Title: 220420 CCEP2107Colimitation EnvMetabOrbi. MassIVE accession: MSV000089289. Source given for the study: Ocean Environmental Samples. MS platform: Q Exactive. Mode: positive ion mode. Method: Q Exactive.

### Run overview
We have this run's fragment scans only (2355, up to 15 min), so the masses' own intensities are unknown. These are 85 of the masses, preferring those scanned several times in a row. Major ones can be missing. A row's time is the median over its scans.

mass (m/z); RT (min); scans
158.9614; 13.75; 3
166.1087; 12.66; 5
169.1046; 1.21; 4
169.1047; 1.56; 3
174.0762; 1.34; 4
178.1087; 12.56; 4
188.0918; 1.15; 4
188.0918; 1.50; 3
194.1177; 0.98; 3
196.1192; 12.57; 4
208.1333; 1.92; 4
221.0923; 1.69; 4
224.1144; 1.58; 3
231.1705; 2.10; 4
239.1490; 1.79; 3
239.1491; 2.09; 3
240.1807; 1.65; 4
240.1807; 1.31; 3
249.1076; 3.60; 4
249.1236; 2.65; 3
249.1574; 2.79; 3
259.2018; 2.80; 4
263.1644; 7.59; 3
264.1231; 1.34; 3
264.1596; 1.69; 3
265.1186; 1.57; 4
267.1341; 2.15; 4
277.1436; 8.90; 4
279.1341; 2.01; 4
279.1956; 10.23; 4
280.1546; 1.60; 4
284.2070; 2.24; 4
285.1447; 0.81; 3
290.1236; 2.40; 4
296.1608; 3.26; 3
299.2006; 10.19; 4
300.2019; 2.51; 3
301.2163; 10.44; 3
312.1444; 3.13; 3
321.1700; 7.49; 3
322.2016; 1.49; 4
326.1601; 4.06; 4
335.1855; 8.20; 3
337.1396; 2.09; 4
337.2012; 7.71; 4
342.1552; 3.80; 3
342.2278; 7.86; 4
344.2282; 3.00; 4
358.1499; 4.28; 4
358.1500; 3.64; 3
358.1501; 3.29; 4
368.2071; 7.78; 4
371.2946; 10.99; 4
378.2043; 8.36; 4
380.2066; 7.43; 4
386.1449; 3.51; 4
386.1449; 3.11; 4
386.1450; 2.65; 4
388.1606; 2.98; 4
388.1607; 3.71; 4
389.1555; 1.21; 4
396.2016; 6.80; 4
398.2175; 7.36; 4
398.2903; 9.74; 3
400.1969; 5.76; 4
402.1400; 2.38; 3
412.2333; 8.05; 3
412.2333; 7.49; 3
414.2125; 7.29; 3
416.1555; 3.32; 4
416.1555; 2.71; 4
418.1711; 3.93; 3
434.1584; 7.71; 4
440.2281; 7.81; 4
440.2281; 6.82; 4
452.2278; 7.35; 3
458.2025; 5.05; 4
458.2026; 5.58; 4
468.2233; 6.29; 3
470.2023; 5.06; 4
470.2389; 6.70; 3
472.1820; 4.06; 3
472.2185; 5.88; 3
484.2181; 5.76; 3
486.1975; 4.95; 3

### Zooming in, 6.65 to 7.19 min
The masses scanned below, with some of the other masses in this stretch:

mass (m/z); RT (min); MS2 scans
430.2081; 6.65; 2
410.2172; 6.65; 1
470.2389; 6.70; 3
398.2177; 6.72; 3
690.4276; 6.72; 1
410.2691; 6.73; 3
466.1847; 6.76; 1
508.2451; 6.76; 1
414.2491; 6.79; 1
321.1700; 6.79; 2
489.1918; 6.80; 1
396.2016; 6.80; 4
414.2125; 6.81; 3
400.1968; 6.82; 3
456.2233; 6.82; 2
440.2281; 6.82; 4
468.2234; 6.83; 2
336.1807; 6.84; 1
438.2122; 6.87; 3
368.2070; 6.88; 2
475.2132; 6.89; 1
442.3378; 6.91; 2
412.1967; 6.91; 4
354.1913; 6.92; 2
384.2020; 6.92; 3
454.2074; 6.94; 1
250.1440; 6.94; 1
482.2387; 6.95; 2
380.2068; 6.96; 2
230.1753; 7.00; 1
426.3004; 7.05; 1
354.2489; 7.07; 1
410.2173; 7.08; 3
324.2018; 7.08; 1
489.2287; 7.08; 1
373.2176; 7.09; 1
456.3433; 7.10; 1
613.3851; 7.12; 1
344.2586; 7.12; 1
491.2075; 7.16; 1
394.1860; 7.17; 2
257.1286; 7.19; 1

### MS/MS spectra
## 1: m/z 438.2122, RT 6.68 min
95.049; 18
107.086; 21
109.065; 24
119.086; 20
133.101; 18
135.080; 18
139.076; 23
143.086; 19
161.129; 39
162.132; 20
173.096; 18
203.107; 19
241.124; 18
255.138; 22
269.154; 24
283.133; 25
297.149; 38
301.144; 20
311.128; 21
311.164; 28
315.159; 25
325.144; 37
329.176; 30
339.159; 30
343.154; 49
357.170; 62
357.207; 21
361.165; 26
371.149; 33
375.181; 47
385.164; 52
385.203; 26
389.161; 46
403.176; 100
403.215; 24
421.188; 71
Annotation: C22H32NO8+; most likely C22H28O8 as [M+NH4]+. No structure assigned. Estimated probability 0.95.
Peaks:
  95.049: C6H7O+
  107.086: C8H11+
  109.065: C7H9O+
  119.086: C9H11+
  133.101: C10H13+
  135.080: C9H11O+
  139.076: C8H11O2+
  143.086: C11H11+
  173.096: C12H13O+
  203.107: C13H15O2+
  241.124: C16H17O2+
  255.138: C17H19O2+
  269.154: C18H21O2+
  297.149: C19H21O3+
  301.144: C18H21O4+
  311.128: C19H19O4+
  311.164: C20H23O3+
  315.159: C19H23O4+
  325.144: C20H21O4+
  329.176: C20H25O4+
  339.159: C21H23O4+
  343.154: C20H23O5+
  357.170: C21H25O5+
  361.165: C20H25O6+ (loss of C2H7NO2)
  371.149: C21H23O6+
  375.181: C21H27O6+ (loss of CH5NO2)
  385.164: C22H25O6+ (loss of 2 H2O + NH3)
  389.161: C21H25O7+
  403.176: C22H27O7+ (loss of H2O + NH3)

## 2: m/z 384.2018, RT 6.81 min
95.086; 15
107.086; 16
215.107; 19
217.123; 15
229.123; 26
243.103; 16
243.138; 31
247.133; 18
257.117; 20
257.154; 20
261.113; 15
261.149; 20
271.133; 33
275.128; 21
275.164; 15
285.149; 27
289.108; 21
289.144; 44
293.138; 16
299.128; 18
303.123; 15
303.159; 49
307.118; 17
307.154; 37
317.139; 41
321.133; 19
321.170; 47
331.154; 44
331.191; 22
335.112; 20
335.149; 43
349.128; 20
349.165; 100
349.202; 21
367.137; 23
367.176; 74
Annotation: C19H30NO7+; most likely C19H26O7 as [M+NH4]+. No structure assigned. Estimated probability 0.97.
Peaks:
  95.086: C7H11+
  107.086: C8H11+
  217.123: C14H17O2+
  243.138: C16H19O2+
  247.133: C15H19O3+
  257.117: C16H17O3+
  257.154: C17H21O2+
  261.149: C16H21O3+
  271.133: C17H19O3+
  275.128: C16H19O4+
  275.164: C17H23O3+
  285.149: C18H21O3+
  289.108: C16H17O5+
  289.144: C17H21O4+
  293.138: C16H21O5+ (loss of C3H9NO2)
  299.128: C18H19O4+
  303.123: C17H19O5+
  303.159: C18H23O4+
  307.118: C16H19O6+
  307.154: C17H23O5+ (loss of C2H7NO2)
  317.139: C18H21O5+
  321.133: C17H21O6+
  321.170: C18H25O5+ (loss of CH5NO2)
  331.154: C19H23O5+ (loss of 2 H2O + NH3)
  335.149: C18H23O6+
  349.165: C19H25O6+ (loss of H2O + NH3)
  367.176: C19H27O7+ (loss of NH3)

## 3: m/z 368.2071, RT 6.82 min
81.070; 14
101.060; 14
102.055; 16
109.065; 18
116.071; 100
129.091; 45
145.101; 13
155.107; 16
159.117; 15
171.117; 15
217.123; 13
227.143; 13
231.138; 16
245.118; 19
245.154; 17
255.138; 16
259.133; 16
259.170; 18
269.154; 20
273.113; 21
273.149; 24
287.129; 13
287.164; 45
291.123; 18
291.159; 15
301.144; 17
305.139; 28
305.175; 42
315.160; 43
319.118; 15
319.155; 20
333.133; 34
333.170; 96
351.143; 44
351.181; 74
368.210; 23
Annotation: The ion is C19H30NO6+. Estimated probability 1.00.
Peaks:
  81.070: C6H9+
  101.060: C5H9O2+
  109.065: C7H9O+
  129.091: C7H13O2+
  145.101: C11H13+
  155.107: C9H15O2+
  159.117: C12H15+
  171.117: C13H15+
  217.123: C14H17O2+
  227.143: C16H19O+
  231.138: C15H19O2+
  245.154: C16H21O2+
  255.138: C17H19O2+
  259.133: C16H19O3+
  259.170: C17H23O2+
  269.154: C18H21O2+
  273.113: C16H17O4+
  273.149: C17H21O3+
  287.129: C17H19O4+
  287.164: C18H23O3+
  291.123: C16H19O5+
  291.159: C17H23O4+ (loss of C2H7NO2)
  301.144: C18H21O4+
  305.139: C17H21O5+
  305.175: C18H25O4+ (loss of CH5NO2)
  315.160: C19H23O4+ (loss of 2 H2O + NH3)
  319.155: C18H23O5+
  333.170: C19H25O5+ (loss of H2O + NH3)
  351.181: C19H27O6+ (loss of NH3)
  368.210: C19H30NO6+ precursor

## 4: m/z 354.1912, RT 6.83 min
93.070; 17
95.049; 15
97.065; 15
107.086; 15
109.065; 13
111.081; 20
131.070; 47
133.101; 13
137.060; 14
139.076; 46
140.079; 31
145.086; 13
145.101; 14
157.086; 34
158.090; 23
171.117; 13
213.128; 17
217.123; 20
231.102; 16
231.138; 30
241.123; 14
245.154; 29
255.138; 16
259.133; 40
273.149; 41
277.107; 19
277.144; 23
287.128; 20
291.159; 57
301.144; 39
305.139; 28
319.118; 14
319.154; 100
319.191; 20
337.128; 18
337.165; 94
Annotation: C18H28NO6+; most likely C18H24O6 as [M+NH4]+. No structure assigned. Estimated probability 0.99.
Peaks:
  93.070: C7H9+
  95.049: C6H7O+
  97.065: C6H9O+
  107.086: C8H11+
  109.065: C7H9O+
  111.081: C7H11O+
  131.070: C6H11O3+
  133.101: C10H13+
  137.060: C8H9O2+
  139.076: C8H11O2+
  145.086: C7H13O3+
  145.101: C11H13+
  157.086: C8H13O3+
  171.117: C13H15+
  213.128: C15H17O+
  217.123: C14H17O2+
  231.138: C15H19O2+
  241.123: C16H17O2+
  245.154: C16H21O2+
  255.138: C17H19O2+
  259.133: C16H19O3+
  273.149: C17H21O3+
  277.107: C15H17O5+
  277.144: C16H21O4+ (loss of C2H7NO2)
  287.128: C17H19O4+
  291.159: C17H23O4+ (loss of CH5NO2)
  301.144: C18H21O4+ (loss of 2 H2O + NH3)
  305.139: C17H21O5+
  319.154: C18H23O5+ (loss of H2O + NH3)
  337.165: C18H25O6+ (loss of NH3)

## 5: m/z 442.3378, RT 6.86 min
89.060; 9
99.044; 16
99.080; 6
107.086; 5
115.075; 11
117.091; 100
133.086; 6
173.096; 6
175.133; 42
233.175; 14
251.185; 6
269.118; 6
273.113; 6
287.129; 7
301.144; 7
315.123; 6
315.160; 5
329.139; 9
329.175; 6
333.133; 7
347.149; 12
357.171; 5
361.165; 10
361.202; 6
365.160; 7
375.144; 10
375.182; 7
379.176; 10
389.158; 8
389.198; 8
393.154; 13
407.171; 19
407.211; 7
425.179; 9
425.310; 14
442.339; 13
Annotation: [M+NH4]+ of C21H44O8; a weak lead is PPG (7), CC(O)COC(C)COC(C)COC(C)COC(C)COC(C)COC(C)CO or something close to it. A better scan would help confirm this. Estimated probability 0.53.
Peaks:
  89.060: C4H9O2+
  99.044: C5H7O2+
  99.080: C6H11O+
  107.086: C8H11+
  115.075: C6H11O2+
  117.091: C6H13O2+
  133.086: C6H13O3+
  173.096: C12H13O+
  175.133: C9H19O3+
  233.175: C12H25O4+
  251.185: C12H27O5+
  425.310: C21H45O8+ (loss of NH3)
  442.339: C21H48NO8+ precursor
Ranked candidates for C21H44O8 [M+NH4]+:
  0.07 PPG (7), CC(O)COC(C)COC(C)COC(C)COC(C)COC(C)COC(C)CO
  0.03 OCCCOCCCOCCCOCCCOCCCOCCCOCCCO
  0.90 not listed

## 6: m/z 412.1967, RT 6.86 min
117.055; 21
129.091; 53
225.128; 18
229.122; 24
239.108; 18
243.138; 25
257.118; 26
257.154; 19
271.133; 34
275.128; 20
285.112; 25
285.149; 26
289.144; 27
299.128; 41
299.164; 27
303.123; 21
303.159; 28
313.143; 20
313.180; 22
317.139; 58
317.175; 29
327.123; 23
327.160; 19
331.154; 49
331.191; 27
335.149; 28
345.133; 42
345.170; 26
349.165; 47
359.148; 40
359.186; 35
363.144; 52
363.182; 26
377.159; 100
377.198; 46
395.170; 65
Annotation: C20H30NO8+; most likely C20H26O8 as [M+NH4]+. No structure assigned. Estimated probability 0.97.
Peaks:
  117.055: C5H9O3+
  129.091: C7H13O2+
  225.128: C16H17O+
  229.122: C15H17O2+
  243.138: C16H19O2+
  257.154: C17H21O2+
  271.133: C17H19O3+
  275.128: C16H19O4+
  285.112: C17H17O4+
  285.149: C18H21O3+
  289.144: C17H21O4+
  299.128: C18H19O4+
  299.164: C19H23O3+
  303.123: C17H19O5+
  303.159: C18H23O4+
  313.143: C19H21O4+
  317.139: C18H21O5+
  317.175: C19H25O4+ (loss of CH5NO4)
  327.123: C19H19O5+
  331.154: C19H23O5+
  335.149: C18H23O6+ (loss of C2H7NO2)
  345.133: C19H21O6+
  349.165: C19H25O6+ (loss of CH5NO2)
  359.148: C20H23O6+ (loss of 2 H2O + NH3)
  363.144: C19H23O7+
  377.159: C20H25O7+ (loss of H2O + NH3)
  395.170: C20H27O8+ (loss of NH3)

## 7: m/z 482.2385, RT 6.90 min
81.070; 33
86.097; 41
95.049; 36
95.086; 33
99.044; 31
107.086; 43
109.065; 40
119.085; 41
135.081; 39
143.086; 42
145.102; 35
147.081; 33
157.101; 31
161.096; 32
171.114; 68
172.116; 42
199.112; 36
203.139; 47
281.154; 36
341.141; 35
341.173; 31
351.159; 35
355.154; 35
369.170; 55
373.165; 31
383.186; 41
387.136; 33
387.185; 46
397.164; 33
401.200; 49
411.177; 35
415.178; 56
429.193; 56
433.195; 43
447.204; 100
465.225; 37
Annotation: The ion is C24H36NO9+. A better scan would help confirm this. Estimated probability 0.97.
Peaks:
  81.070: C6H9+
  95.049: C6H7O+
  95.086: C7H11+
  99.044: C5H7O2+
  107.086: C8H11+
  109.065: C7H9O+
  119.085: C9H11+
  135.081: C9H11O+
  143.086: C11H11+
  145.102: C11H13+
  147.081: C10H11O+
  157.101: C12H13+
  161.096: C11H13O+
  199.112: C14H15O+
  351.159: C22H23O4+
  355.154: C21H23O5+
  369.170: C22H25O5+
  373.165: C21H25O6+
  383.186: C23H27O5+
  397.164: C23H25O6+

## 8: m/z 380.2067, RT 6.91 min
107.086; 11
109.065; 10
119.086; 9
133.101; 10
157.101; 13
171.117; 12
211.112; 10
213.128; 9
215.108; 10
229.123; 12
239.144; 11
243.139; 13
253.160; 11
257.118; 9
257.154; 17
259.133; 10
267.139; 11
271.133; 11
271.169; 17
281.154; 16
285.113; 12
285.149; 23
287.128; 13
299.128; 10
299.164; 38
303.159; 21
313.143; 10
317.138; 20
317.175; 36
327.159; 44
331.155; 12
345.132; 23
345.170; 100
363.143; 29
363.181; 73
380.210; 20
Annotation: C20H30NO6+; most likely C20H26O6 as [M+NH4]+. No structure assigned. Estimated probability 0.97.
Peaks:
  107.086: C8H11+
  109.065: C7H9O+
  119.086: C9H11+
  133.101: C10H13+
  157.101: C12H13+
  171.117: C13H15+
  213.128: C15H17O+
  215.108: C14H15O2+
  229.123: C15H17O2+
  239.144: C17H19O+
  243.139: C16H19O2+
  253.160: C18H21O+
  257.154: C17H21O2+
  259.133: C16H19O3+
  267.139: C18H19O2+
  271.133: C17H19O3+
  271.169: C18H23O2+
  281.154: C19H21O2+
  285.113: C17H17O4+
  285.149: C18H21O3+
  287.128: C17H19O4+
  299.128: C18H19O4+
  299.164: C19H23O3+
  303.159: C18H23O4+ (loss of C2H7NO2)
  313.143: C19H21O4+
  317.138: C18H21O5+
  317.175: C19H25O4+ (loss of CH5NO2)
  327.159: C20H23O4+ (loss of 2 H2O + NH3)
  331.155: C19H23O5+
  345.170: C20H25O5+ (loss of H2O + NH3)
  363.181: C20H27O6+ (loss of NH3)
  380.210: C20H30NO6+ precursor

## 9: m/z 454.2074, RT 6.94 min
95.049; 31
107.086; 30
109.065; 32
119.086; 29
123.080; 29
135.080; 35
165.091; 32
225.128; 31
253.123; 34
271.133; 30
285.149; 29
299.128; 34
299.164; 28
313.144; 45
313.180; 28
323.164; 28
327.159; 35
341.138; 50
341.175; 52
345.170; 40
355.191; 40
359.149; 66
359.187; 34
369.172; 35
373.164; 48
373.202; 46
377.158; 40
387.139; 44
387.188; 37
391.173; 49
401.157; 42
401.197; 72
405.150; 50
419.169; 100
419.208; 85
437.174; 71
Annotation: C22H32NO9+; most likely C22H28O9 as [M+NH4]+. No structure assigned. Estimated probability 0.96.
Peaks:
  95.049: C6H7O+
  107.086: C8H11+
  109.065: C7H9O+
  119.086: C9H11+
  123.080: C8H11O+
  135.080: C9H11O+
  165.091: C10H13O2+
  225.128: C16H17O+
  271.133: C17H19O3+
  285.149: C18H21O3+
  299.164: C19H23O3+
  313.144: C19H21O4+
  313.180: C20H25O3+
  323.164: C21H23O3+
  327.159: C20H23O4+
  341.138: C20H21O5+
  341.175: C21H25O4+
  345.170: C20H25O5+
  359.149: C20H23O6+
  359.187: C21H27O5+ (loss of CH5NO4)
  373.164: C21H25O6+

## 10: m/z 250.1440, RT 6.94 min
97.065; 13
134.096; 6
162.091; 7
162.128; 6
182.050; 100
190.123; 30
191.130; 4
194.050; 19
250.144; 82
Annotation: The ion is C14H20NO3+.

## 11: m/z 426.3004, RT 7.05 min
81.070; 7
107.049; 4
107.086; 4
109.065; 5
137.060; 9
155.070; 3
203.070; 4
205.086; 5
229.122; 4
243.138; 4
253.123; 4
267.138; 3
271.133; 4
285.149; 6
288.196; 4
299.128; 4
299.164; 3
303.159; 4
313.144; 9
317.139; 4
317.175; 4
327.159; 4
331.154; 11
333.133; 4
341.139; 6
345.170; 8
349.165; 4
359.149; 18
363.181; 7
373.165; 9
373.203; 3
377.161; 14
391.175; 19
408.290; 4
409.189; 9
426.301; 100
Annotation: Losses from the precursor: H2O to 408.290. By mass alone: 155.070 C8H11O3+, 137.060 C8H9O2+, 109.065 C7H9O+, 107.086 C8H11+, 107.049 C7H7O+, 81.070 C6H9+. Formula: undetermined. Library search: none.

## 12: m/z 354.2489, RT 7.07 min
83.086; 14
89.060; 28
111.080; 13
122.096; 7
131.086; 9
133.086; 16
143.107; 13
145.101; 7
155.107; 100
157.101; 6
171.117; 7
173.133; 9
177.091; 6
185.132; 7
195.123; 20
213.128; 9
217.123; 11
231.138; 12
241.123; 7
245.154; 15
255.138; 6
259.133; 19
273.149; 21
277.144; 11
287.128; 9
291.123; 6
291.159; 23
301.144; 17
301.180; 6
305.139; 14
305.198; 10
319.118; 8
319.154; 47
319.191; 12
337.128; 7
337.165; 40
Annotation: C16H36NO7+; most likely C16H32O7 as [M+NH4]+. No structure assigned. Some main peaks are unassigned, so the spectrum may be mixed.

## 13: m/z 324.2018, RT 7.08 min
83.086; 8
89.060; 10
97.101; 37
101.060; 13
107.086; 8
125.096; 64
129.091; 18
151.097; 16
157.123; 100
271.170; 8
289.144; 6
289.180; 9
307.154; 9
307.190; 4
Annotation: C14H30NO7+; most likely C14H26O7 as [M+NH4]+. No structure assigned. Estimated probability 0.88.
Peaks:
  83.086: C6H11+
  89.060: C4H9O2+
  97.101: C7H13+
  101.060: C5H9O2+
  107.086: C8H11+
  125.096: C8H13O+
  129.091: C7H13O2+
  151.097: C6H15O4+
  157.123: C9H17O2+

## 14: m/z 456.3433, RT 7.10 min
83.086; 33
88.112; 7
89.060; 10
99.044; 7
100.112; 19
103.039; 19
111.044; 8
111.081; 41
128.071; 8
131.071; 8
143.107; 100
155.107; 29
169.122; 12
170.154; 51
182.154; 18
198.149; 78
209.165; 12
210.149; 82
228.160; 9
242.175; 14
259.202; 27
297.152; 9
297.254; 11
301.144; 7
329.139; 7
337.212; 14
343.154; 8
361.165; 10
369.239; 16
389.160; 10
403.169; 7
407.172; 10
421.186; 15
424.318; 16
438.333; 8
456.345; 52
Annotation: C24H46N3O5+; most likely C24H45N3O5 as [M+H]+. No structure assigned. A better scan would help confirm this. Estimated probability 0.91.
Peaks:
  83.086: C6H11+
  88.112: C5H14N+
  99.044: C5H7O2+
  100.112: C6H14N+
  103.039: C4H7O3+
  111.044: C6H7O2+
  111.081: C7H11O+
  128.071: C6H10NO2+
  131.071: C6H11O3+
  143.107: C8H15O2+
  155.107: C9H15O2+
  169.122: C10H17O2+
  170.154: C10H20NO+
  182.154: C11H20NO+
  198.149: C11H20NO2+
  209.165: C12H21N2O+
  210.149: C12H20NO2+
  228.160: C12H22NO3+
  242.175: C13H24NO3+
  259.202: C13H27N2O3+
  297.254: C17H33N2O2+
  369.239: C19H33N2O5+ (loss of C5H13N)
  424.318: C23H42N3O4+ (loss of CH4O)
  438.333: C24H44N3O4+ (loss of H2O)
  456.345: C24H46N3O5+ precursor

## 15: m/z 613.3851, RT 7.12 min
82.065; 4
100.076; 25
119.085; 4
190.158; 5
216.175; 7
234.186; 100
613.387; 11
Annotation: Ion formula probably C35H53N2O7+. Estimated probability 0.82.
Peaks:
  82.065: C5H8N+
  100.076: C5H10NO+
  119.085: C9H11+
  190.158: C13H20N+
  216.175: C15H22N+
  234.186: C15H24NO+
  613.387: C35H53N2O7+ precursor

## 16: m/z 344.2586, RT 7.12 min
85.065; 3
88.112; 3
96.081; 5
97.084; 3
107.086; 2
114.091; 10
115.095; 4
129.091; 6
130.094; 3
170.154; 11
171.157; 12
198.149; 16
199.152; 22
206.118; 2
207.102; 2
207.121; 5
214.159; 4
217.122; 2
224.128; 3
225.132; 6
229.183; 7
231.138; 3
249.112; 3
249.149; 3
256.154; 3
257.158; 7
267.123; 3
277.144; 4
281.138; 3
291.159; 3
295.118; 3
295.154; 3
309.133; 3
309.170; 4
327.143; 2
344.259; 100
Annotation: The ion is C22H34NO2+. A better scan would help confirm this.

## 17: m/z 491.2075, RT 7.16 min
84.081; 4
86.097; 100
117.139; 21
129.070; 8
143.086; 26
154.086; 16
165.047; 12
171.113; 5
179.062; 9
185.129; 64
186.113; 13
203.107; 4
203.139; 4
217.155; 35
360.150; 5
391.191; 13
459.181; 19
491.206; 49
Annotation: Ion formula probably C23H37Cl2N2O5+. Estimated probability 0.75.
Peaks:
  84.081: C5H10N+
  86.097: C5H12N+
  117.139: C6H17N2+
  129.070: C10H9+
  143.086: C11H11+
  154.086: C8H12NO2+
  165.047: C10H10Cl+
  171.113: C8H15N2O2+
  179.062: C11H12Cl+
  185.129: C9H17N2O2+
  186.113: C9H16NO3+
  203.107: C13H15O2+
  203.139: C9H19N2O3+
  217.155: C10H21N2O3+
  360.150: C18H28Cl2NO2+
  391.191: C19H33Cl2N2O2+
  459.181: C22H33Cl2N2O4+ (loss of CH4O)
  491.206: C23H37Cl2N2O5+ precursor

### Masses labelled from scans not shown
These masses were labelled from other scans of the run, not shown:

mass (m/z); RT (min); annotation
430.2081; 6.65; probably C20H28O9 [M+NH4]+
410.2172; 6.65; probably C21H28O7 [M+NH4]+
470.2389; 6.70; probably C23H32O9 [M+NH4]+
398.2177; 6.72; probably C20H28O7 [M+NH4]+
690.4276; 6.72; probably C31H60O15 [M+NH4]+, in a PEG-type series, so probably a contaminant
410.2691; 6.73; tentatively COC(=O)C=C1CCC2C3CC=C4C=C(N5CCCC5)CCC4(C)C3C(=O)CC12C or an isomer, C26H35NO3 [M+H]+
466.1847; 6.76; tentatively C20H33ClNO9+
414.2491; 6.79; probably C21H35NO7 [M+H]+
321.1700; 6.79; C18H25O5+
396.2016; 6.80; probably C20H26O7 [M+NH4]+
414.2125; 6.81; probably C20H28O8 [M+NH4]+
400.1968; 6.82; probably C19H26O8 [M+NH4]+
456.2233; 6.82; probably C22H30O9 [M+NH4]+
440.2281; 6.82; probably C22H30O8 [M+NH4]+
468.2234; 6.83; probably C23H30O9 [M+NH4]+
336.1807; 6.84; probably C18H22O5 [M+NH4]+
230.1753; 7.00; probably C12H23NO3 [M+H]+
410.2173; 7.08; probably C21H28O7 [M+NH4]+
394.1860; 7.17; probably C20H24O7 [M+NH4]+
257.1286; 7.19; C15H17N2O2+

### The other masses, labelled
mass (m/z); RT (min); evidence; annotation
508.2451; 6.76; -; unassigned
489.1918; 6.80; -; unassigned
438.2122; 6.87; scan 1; probably C22H28O8 [M+NH4]+
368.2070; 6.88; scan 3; C19H30NO6+
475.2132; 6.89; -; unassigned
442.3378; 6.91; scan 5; tentatively PPG (7) or an isomer, C21H44O8 [M+NH4]+, usually a lab contaminant
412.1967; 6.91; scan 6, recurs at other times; probably C20H26O8 [M+NH4]+ (perhaps background, or a peak's tail)
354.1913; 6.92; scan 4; probably C18H24O6 [M+NH4]+
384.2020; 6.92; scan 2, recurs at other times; probably C19H26O7 [M+NH4]+ (perhaps background, or a peak's tail)
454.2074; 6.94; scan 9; probably C22H28O9 [M+NH4]+
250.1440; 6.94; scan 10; probably C14H20NO3+
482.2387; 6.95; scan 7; probably C24H36NO9+
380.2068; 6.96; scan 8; probably C20H26O6 [M+NH4]+
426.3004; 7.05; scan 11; unassigned
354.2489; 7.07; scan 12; probably C16H32O7 [M+NH4]+ (the spectrum may be mixed)
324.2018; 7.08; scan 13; probably C14H26O7 [M+NH4]+
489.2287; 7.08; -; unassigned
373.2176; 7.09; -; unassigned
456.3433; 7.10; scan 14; probably C24H45N3O5 [M+H]+
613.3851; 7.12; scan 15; tentatively C35H53N2O7+
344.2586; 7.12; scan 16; probably C22H34NO2+
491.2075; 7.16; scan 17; tentatively C23H37Cl2N2O5+